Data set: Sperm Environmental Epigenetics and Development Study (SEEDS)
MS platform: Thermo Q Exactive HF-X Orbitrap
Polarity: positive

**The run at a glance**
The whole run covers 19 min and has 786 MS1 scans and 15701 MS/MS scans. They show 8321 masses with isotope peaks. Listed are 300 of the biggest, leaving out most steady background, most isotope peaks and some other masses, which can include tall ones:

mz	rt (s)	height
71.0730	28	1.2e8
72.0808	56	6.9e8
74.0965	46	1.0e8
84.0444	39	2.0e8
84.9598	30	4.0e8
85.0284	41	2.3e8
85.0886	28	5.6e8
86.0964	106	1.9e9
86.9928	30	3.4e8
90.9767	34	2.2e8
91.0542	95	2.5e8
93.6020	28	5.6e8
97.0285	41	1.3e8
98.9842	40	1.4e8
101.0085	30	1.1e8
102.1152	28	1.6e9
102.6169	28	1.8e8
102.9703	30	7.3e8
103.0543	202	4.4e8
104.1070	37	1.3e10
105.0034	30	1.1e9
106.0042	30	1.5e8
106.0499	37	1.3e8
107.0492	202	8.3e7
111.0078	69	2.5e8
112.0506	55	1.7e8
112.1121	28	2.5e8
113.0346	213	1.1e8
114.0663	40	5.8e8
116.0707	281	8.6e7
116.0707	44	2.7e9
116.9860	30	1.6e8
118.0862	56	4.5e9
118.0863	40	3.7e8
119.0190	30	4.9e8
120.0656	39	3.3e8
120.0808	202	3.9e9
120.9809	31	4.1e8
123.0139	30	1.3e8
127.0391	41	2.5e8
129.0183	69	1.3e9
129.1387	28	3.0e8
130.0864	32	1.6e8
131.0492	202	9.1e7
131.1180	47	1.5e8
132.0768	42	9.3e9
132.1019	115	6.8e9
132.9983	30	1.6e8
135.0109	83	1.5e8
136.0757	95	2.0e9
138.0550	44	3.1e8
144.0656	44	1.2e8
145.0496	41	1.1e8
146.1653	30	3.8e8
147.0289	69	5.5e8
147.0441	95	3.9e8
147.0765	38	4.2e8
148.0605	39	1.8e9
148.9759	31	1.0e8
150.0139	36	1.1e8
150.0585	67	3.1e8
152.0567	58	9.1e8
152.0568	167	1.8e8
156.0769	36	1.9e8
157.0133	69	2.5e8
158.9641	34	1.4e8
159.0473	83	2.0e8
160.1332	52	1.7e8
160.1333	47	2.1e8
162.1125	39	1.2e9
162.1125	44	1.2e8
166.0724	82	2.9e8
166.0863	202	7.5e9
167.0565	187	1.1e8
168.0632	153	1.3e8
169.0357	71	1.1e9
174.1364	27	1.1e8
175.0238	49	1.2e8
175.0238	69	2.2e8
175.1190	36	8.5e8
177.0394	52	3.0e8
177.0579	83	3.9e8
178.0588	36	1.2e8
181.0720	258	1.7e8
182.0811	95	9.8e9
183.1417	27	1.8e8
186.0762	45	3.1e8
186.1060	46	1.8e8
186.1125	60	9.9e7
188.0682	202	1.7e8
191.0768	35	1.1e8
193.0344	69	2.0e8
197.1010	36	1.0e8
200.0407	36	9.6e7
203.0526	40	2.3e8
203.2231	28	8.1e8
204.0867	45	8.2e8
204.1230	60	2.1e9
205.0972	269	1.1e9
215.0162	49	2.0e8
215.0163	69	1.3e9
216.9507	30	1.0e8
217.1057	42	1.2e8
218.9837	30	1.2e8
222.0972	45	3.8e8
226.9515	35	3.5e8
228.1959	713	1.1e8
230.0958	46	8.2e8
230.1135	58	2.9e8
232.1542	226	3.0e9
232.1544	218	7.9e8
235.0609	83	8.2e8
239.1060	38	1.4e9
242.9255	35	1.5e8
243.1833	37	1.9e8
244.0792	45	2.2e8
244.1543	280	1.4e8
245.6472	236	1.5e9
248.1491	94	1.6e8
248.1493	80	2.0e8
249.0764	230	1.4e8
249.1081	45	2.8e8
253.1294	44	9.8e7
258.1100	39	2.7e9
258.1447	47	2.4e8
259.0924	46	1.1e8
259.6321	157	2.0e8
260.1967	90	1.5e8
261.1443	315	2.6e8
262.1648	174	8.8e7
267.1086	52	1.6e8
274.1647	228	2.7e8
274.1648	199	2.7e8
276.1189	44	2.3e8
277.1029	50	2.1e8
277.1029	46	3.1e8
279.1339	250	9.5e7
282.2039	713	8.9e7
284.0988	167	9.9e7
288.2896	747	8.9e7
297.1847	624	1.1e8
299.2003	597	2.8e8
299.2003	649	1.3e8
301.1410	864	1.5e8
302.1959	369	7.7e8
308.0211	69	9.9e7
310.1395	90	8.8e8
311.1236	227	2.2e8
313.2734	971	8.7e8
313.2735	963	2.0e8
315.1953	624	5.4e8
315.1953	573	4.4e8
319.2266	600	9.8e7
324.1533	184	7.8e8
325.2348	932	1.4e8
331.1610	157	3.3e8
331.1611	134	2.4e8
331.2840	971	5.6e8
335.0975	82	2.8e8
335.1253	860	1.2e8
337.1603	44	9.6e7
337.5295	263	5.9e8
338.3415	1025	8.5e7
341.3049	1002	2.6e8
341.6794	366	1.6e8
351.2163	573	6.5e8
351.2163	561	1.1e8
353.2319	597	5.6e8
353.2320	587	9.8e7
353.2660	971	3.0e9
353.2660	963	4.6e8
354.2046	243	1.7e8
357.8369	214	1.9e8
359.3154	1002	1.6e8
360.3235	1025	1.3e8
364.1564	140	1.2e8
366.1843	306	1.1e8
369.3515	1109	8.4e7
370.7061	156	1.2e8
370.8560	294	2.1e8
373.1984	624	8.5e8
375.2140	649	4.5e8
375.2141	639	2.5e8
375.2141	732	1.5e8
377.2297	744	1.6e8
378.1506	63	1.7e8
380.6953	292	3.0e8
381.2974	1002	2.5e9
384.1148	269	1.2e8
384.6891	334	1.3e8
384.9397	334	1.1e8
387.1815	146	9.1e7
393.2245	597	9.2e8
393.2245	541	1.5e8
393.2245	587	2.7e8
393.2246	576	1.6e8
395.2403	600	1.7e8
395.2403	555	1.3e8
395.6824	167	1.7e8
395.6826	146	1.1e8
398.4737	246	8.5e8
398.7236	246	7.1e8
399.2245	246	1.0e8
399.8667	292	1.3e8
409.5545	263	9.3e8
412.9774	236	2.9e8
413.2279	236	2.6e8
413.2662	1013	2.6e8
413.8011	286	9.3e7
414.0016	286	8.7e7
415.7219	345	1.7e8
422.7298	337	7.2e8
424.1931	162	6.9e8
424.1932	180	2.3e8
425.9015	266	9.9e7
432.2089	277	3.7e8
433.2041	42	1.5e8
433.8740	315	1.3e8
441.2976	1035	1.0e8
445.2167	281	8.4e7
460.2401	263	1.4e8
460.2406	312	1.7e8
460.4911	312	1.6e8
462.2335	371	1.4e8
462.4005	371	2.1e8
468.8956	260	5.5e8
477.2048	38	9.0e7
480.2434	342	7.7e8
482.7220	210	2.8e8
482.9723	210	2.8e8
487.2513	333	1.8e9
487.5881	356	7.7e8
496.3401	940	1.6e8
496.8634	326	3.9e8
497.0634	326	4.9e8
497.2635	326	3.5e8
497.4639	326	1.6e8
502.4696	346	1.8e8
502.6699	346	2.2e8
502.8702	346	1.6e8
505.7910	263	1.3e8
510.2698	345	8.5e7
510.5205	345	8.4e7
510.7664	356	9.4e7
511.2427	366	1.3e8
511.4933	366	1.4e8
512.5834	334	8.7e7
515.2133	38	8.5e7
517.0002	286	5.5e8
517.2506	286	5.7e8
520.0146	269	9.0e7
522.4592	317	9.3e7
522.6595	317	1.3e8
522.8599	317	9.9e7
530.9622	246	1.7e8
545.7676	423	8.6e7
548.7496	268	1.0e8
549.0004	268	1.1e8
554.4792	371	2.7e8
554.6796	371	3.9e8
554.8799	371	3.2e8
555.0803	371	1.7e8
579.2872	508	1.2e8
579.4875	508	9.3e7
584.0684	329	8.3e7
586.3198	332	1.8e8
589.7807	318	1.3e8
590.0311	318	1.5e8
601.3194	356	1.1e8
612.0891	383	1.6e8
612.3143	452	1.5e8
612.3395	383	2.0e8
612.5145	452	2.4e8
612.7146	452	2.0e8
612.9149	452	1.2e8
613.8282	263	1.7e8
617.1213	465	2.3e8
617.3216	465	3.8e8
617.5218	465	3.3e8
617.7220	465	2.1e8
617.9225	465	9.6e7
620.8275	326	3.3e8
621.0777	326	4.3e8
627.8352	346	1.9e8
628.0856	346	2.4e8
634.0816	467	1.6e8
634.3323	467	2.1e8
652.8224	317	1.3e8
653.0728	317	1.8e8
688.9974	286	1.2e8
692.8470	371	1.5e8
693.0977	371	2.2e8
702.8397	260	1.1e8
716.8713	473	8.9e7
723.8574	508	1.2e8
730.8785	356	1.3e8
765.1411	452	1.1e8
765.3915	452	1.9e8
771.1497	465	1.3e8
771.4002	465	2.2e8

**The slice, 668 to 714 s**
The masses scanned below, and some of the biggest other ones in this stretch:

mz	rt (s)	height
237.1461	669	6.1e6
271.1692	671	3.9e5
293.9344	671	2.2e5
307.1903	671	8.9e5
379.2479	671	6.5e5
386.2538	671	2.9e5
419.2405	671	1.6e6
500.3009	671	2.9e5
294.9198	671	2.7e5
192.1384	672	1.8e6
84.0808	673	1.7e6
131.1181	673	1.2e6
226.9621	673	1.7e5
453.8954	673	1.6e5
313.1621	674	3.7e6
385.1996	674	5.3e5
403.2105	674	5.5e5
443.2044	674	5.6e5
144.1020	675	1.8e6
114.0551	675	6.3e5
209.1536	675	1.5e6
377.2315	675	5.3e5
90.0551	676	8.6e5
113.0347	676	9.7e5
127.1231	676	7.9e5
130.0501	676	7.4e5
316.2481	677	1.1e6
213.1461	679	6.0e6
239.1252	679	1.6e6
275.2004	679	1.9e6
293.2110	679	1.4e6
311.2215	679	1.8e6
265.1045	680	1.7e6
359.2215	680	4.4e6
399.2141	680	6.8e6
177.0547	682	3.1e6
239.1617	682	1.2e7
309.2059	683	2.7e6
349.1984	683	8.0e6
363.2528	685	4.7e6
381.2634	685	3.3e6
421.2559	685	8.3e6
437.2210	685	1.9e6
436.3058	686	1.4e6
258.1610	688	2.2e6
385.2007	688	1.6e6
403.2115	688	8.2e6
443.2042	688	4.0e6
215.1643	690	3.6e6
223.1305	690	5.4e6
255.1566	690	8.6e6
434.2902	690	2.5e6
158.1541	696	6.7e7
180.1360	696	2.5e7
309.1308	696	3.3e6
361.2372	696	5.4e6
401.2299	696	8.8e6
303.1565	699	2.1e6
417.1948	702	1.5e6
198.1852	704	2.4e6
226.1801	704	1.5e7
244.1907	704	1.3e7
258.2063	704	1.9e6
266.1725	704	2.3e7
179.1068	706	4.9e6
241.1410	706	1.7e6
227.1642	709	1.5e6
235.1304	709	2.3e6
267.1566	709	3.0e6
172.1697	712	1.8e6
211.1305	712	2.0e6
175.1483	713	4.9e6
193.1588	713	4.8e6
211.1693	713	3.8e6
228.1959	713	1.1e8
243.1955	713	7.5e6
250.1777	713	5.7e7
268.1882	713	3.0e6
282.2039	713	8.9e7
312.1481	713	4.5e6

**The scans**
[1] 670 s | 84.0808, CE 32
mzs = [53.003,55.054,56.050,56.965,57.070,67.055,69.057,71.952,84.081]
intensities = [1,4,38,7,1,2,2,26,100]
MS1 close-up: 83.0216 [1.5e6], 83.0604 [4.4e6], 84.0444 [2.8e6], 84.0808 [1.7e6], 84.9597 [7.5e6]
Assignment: The ion is C5H10N+.
Candidates, with the chance of each:
- Prolinol, OCC1CCCN1 as [M+H-H2O]+: 0.19
- piperidin-3-ol, OC1CCCNC1 as [M+H-H2O]+: 0.10
- Tetrahydropyridine, C1=CNCCC1 as [M+H]+: 0.05
- not listed: 0.66
Peak formulas, by exact mass:
- 84.081 C5H10N+ precursor
- 67.055 C5H7+ (loss of NH3)
- 56.050 C3H6N+ (loss of C2H4)
- 55.054 C4H7+ (loss of CH3N)

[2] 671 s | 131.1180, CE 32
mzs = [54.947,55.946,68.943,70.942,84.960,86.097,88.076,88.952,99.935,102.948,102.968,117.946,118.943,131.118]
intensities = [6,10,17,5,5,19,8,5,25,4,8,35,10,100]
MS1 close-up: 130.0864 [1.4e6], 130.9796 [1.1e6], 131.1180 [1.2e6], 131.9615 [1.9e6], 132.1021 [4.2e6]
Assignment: Reads as inorganic or metal-containing ion. The spectrum may be mixed.

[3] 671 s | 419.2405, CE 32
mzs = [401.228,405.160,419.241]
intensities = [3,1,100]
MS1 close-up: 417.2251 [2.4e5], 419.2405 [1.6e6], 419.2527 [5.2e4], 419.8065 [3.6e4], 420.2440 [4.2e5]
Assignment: The ion is C22H36NaO6+. A better scan would help confirm this.

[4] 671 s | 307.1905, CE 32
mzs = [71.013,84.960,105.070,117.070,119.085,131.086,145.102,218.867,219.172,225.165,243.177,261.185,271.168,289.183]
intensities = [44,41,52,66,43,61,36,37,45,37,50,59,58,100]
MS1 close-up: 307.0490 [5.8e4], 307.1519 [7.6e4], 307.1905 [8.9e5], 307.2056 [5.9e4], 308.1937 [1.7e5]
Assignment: The ion is C18H27O4+.
Peak formulas, by exact mass:
- 261.185 C17H25O2+ (loss of CH2O2)
- 225.165 C17H21+
- 145.102 C11H13+ (loss of C7H14O4)
- 131.086 C10H11+ (loss of C8H16O4)
- 119.085 C9H11+ (loss of C9H16O4)
- 117.070 C9H9+ (loss of C9H18O4)
- 105.070 C8H9+
- 71.013 C3H3O2+

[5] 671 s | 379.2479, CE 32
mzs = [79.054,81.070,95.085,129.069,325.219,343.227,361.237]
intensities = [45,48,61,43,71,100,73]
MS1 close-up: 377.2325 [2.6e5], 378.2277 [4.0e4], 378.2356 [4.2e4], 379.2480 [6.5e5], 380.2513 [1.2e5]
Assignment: The ion is C22H35O5+.
Candidates for C22H34O5 [M+H]+, with the chance of each:
- 8-iso-16-cyclohexyl-tetranor Prostaglandin E2, O=C(O)CCCC=CCC1C(=O)CC(=O)C1CCC(O)CC1CCCCC1: 0.30
- not listed: 0.70
Peak formulas, by exact mass:
- 361.237 C22H33O4+ (loss of H2O)
- 343.227 C22H31O3+ (loss of 2 H2O)
- 129.069 C10H9+
- 95.085 C7H11+
- 81.070 C6H9+
- 79.054 C6H7+

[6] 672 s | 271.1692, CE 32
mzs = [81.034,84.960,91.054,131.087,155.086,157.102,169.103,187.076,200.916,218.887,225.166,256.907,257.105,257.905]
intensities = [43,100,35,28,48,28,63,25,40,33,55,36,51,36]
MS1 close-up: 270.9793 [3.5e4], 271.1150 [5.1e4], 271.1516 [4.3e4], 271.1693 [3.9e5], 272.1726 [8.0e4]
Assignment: By mass alone: 155.086 C12H11+, 91.054 C7H7+, 81.034 C5H5O+. Formula: undetermined. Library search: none.

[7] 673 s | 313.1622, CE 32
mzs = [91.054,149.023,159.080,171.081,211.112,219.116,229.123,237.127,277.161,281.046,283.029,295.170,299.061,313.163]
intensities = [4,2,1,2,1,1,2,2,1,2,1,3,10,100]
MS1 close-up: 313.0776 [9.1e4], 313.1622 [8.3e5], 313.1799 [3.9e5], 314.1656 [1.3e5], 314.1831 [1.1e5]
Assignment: Reads as siloxane background ion. A better scan would help confirm this.

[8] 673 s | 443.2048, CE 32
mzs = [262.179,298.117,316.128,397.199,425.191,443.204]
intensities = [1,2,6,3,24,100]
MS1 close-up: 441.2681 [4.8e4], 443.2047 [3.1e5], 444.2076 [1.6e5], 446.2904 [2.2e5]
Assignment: Best ion formula, uncertain: C23H32NaO7+.

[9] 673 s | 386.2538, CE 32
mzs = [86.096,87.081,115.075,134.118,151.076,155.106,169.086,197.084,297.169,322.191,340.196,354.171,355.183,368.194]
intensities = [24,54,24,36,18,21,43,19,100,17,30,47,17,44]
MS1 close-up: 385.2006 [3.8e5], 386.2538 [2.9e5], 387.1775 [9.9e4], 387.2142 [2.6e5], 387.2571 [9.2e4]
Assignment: By mass alone: 134.118 C6H16NO2+, 115.075 C6H11O2+, 87.081 C5H11O+, 86.096 C5H12N+. Formula: undetermined. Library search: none.

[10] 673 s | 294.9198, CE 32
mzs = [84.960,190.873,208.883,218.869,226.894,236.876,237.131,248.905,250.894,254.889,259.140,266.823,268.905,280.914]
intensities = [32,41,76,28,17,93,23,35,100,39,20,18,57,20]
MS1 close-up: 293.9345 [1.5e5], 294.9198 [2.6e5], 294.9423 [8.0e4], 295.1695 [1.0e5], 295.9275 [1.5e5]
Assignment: Reads as inorganic or metal-containing ion. The spectrum may be mixed.

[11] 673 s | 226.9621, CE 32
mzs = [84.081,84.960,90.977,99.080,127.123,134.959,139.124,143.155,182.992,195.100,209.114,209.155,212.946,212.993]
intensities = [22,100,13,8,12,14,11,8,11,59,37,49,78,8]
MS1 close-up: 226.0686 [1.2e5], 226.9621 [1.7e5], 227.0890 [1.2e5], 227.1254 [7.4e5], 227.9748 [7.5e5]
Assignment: Formula: undetermined. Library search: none. The spectrum may be mixed.

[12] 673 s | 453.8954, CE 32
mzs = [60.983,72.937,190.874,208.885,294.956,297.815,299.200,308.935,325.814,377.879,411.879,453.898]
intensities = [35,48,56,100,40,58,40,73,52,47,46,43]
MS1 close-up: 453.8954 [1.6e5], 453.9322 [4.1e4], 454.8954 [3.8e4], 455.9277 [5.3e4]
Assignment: Reads as inorganic or metal-containing ion.

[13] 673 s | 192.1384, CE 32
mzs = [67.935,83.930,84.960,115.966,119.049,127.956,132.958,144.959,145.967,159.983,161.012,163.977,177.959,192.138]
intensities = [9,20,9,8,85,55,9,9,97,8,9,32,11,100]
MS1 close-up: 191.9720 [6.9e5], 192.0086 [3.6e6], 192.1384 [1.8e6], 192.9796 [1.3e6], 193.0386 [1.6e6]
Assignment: The ion is C12H18NO+. Much of the strong signal is not assigned to this ion. The spectrum may be mixed.

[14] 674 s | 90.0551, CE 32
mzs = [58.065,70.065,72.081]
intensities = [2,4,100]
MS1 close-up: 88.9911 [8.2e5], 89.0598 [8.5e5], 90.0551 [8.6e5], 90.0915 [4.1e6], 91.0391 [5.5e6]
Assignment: Best ion formula, uncertain: C3H8NO2+. Much of the strong signal is not assigned to this ion. The spectrum may be mixed.

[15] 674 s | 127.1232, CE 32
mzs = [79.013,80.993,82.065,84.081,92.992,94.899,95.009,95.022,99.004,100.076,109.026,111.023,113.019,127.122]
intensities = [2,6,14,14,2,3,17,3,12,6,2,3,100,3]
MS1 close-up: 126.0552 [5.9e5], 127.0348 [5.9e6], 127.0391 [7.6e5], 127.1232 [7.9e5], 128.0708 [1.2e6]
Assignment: Best ion formula, uncertain: C7H15N2+. The call may need more than this one scan. Much of the strong signal is not assigned to this ion. The spectrum may be mixed.

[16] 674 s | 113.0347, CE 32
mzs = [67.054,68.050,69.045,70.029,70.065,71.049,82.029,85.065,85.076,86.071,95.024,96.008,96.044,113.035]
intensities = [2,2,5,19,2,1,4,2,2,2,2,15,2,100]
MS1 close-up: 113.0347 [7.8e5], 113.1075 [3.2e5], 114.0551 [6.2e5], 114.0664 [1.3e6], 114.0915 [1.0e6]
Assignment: Tentatively Uracil, O=c1cc[nH]c(=O)[nH]1 (C4H4N2O2, [M+H]+). The spectrum may be mixed.
Candidates for C4H4N2O2 [M+H]+, with the chance of each:
- Uracil, O=c1cc[nH]c(=O)[nH]1: 0.64
- not listed: 0.36
Peak formulas, by exact mass:
- 113.035 C4H5N2O2+ precursor
- 96.008 C4H2NO2+ (loss of NH3)
- 95.024 C4H3N2O+ (loss of H2O)
- 70.029 C3H4NO+ (loss of HNCO)
- 69.045 C3H5N2+ (loss of CO2)

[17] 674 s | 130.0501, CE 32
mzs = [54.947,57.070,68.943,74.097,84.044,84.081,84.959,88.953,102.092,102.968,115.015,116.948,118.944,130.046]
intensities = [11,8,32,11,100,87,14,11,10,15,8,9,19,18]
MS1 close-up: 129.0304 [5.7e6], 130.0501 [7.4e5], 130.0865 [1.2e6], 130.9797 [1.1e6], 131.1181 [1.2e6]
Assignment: The ion is C5H8NO3+. The spectrum may be mixed.

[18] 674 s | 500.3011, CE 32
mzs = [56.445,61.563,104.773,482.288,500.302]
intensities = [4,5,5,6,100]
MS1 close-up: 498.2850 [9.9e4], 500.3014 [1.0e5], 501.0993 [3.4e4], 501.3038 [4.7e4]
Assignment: Best ion formula, uncertain: C29H42NO6+. A better scan would help confirm this.

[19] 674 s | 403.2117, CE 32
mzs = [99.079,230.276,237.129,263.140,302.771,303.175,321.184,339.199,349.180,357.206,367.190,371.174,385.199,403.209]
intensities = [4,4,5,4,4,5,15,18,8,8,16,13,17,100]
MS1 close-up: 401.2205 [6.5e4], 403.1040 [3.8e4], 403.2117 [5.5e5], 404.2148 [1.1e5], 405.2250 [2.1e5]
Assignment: Mass differences fit 2 H2O to 367.190, CH2O2 to 357.206, 3 H2O to 349.180. Formula: undetermined. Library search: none.

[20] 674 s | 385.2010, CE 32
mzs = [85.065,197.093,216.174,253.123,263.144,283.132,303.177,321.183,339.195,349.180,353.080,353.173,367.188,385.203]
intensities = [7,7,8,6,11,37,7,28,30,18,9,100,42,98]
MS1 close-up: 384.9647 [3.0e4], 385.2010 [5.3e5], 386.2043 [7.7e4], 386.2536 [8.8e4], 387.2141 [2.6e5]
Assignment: Best ion formula, uncertain: C23H29O5+. May be an in-source fragment.

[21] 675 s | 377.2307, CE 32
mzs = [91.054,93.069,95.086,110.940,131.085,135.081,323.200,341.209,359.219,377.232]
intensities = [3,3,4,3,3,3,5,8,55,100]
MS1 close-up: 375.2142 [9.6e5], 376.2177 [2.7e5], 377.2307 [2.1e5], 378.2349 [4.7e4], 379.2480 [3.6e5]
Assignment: Likely formula C20H34O5 ([M+Na]+, ion C20H34NaO5+).
Candidates for C20H34O5 [M+Na]+, with the chance of each:
- alprostadil, CCCCCC(O)C=CC1C(O)CC(=O)C1CCCCCCC(=O)O: 0.10
- not listed: 0.90
Peak formulas, by exact mass:
- 377.232 C20H34NaO5+ precursor
- 359.219 C20H32NaO4+ (loss of H2O)
- 135.081 C9H11O+
- 131.085 C10H11+
- 95.086 C7H11+
- 91.054 C7H7+

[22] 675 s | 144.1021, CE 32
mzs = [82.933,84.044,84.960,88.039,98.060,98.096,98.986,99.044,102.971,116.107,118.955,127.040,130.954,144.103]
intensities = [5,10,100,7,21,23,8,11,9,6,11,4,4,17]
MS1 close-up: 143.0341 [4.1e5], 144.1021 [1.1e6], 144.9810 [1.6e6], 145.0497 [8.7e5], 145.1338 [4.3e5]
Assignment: The ion is C7H14NO2+. Much of the strong signal is not assigned to this ion.

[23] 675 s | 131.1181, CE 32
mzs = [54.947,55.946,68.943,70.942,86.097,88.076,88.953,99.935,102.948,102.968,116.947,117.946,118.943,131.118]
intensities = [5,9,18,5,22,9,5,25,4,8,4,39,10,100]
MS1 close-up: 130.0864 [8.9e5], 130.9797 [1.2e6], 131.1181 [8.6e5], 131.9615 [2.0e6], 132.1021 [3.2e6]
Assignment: Reads as inorganic or metal-containing ion. The spectrum may be mixed.

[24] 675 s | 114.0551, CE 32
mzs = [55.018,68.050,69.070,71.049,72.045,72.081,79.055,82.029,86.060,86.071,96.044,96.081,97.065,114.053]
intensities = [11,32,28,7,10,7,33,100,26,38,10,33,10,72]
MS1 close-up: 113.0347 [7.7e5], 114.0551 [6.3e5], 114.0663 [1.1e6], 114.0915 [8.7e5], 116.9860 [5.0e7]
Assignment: Likely formula C5H7NO2 ([M+H]+, ion C5H8NO2+).
Candidates for C5H7NO2 [M+H]+, with the chance of each:
- N-Methylsuccinimide, CN1C(=O)CCC1=O: 0.12
- not listed: 0.88
Peak formulas, by exact mass:
- 96.044 C5H6NO+ (loss of H2O)
- 86.060 C4H8NO+ (loss of CO)
- 82.029 C4H4NO+ (loss of CH4O)
- 72.045 C3H6NO+ (loss of C2H2O)
- 71.049 C4H7O+ (loss of HNCO)
- 68.050 C4H6N+ (loss of CH2O2)
- 55.018 C3H3O+ (loss of C2H5NO)

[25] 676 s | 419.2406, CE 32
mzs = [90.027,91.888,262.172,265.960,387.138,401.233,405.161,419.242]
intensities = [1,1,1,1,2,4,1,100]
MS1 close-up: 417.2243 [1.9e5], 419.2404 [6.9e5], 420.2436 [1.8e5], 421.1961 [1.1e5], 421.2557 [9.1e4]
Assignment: The ion is C22H36NaO6+. A better scan would help confirm this.

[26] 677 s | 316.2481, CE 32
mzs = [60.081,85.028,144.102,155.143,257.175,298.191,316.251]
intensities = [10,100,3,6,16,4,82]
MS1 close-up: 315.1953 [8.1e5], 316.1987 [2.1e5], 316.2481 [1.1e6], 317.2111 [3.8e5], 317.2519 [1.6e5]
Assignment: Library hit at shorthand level: CAR 10:0 | C17H33NO4 | [M+H]+. (acylcarnitine).
Peak formulas, by exact mass:
- 316.251 C17H34NO4+ precursor
- 257.175 C14H25O4+ (loss of C3H9N)
- 155.143 C10H19O+ (loss of C7H15NO3)
- 144.102 C7H14NO2+ (loss of C10H20O2)
- 85.028 C4H5O2+
- 60.081 C3H10N+

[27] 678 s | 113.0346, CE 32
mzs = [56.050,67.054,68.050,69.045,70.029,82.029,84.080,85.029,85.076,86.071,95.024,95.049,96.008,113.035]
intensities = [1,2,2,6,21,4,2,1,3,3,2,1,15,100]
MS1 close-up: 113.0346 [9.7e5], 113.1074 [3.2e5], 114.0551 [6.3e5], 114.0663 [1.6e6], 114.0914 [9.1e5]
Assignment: Likely formula C4H4N2O2 ([M+H]+, ion C4H5N2O2+). Class: Diazines.
Candidates for C4H4N2O2 [M+H]+, with the chance of each:
- Uracil, O=c1cc[nH]c(=O)[nH]1: 0.47
- not listed: 0.53
Peak formulas, by exact mass:
- 113.035 C4H5N2O2+ precursor
- 96.008 C4H2NO2+ (loss of NH3)
- 95.024 C4H3N2O+ (loss of H2O)
- 70.029 C3H4NO+ (loss of HNCO)
- 69.045 C3H5N2+ (loss of CO2)

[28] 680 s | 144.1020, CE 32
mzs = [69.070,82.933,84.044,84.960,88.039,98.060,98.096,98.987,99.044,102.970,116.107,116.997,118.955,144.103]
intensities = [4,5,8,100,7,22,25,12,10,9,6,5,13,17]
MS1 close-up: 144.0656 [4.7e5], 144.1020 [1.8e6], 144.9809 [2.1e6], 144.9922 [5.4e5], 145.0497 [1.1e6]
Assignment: The ion is C7H14NO2+. Much of the strong signal is not assigned to this ion.

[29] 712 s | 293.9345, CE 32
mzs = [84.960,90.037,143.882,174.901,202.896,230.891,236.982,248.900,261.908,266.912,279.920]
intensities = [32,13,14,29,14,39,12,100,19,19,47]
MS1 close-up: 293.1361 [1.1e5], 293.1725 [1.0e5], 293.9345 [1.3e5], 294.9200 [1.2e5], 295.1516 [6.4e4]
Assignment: Reads as inorganic or metal-containing ion.

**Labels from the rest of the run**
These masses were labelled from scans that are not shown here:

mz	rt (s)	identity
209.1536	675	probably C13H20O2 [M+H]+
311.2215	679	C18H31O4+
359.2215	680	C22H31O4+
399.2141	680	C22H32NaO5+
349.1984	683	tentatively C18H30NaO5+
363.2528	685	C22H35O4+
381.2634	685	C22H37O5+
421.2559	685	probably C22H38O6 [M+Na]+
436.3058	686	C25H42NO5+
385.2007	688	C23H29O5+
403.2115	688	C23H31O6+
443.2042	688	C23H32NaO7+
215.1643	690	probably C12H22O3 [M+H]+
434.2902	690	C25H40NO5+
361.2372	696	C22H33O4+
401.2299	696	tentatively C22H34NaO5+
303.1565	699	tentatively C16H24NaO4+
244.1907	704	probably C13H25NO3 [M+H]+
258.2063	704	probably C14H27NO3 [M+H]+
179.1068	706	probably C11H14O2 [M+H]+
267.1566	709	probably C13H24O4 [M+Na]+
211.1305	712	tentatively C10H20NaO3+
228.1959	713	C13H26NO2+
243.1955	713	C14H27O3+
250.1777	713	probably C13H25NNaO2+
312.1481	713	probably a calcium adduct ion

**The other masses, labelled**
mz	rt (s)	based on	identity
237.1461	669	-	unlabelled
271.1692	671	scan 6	unlabelled
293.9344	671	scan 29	probably an inorganic or metal-containing ion
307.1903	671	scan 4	C18H27O4+
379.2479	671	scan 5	C22H35O5+
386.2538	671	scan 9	unlabelled
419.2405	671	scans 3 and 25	probably C22H36NaO6+
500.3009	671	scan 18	tentatively C29H42NO6+
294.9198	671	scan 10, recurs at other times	probably an inorganic or metal-containing ion (perhaps background, or a peak's tail)
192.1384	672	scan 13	probably C12H18NO+ (the spectrum may be mixed)
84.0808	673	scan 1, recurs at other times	C5H10N+ (perhaps background, or a peak's tail)
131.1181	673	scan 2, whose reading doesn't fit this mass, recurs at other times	unlabelled (perhaps background, or a peak's tail)
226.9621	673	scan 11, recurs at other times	unlabelled (perhaps background, or a peak's tail)
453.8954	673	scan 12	probably an inorganic or metal-containing ion
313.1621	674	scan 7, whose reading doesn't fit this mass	unlabelled
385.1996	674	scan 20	tentatively C23H29O5+
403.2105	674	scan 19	unlabelled
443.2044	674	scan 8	tentatively C23H32NaO7+
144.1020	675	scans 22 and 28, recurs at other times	probably C7H14NO2+ (the spectrum may be mixed) (perhaps background, or a peak's tail)
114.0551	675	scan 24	probably C5H7NO2 [M+H]+
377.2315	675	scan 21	probably C20H34O5 [M+Na]+
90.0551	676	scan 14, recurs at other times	tentatively C3H8NO2+ (the spectrum may be mixed) (perhaps background, or a peak's tail)
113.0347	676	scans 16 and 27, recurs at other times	tentatively Uracil, C4H4N2O2 [M+H]+ (the spectrum may be mixed) (perhaps background, or a peak's tail)
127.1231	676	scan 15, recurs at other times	tentatively C7H15N2+ (the spectrum may be mixed) (perhaps background, or a peak's tail)
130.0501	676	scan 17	probably C5H8NO3+ (the spectrum may be mixed)
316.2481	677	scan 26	putatively CAR 10:0, C17H33NO4 [M+H]+
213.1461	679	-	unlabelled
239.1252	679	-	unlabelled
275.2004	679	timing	probably [M+H-2H2O]+ of the molecule that gives 311.2215 (C18H30O4)
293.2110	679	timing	probably [M+H-H2O]+ of the molecule that gives 311.2215 (C18H30O4)
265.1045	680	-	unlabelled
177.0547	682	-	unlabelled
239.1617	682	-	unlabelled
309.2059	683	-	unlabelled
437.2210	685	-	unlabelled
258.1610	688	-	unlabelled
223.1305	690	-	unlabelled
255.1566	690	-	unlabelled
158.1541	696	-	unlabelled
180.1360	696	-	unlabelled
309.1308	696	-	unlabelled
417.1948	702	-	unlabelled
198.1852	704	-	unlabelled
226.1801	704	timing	probably [M+H-H2O]+ of the molecule that gives 244.1907 (C13H25NO3)
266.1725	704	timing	probably [M+Na]+ of the molecule that gives 244.1907 (C13H25NO3)
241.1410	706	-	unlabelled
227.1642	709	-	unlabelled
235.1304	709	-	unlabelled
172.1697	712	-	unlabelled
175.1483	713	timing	probably [M+H-2H2O]+ of the molecule that gives 228.1959 (C13H22O2)
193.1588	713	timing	probably [M+H-H2O]+ of the molecule that gives 228.1959 (C13H22O2)
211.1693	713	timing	probably [M+H]+ of the molecule that gives 228.1959 (C13H22O2)
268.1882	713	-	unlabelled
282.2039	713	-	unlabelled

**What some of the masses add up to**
- At 679 s, 3 masses probably come from one molecule, C18H30O4: 311.2215 [M+H]+, 293.2110 [M+H-H2O]+ and 275.2004 [M+H-2H2O]+.
- At 704 s, 3 masses probably come from one molecule, C13H25NO3: 244.1907 [M+H]+, 266.1725 [M+Na]+ and 226.1801 [M+H-H2O]+.
- At 713 s, 4 masses probably come from one molecule, C13H22O2: 228.1959 [M+NH4]+, 211.1693 [M+H]+, 193.1588 [M+H-H2O]+ and 175.1483 [M+H-2H2O]+.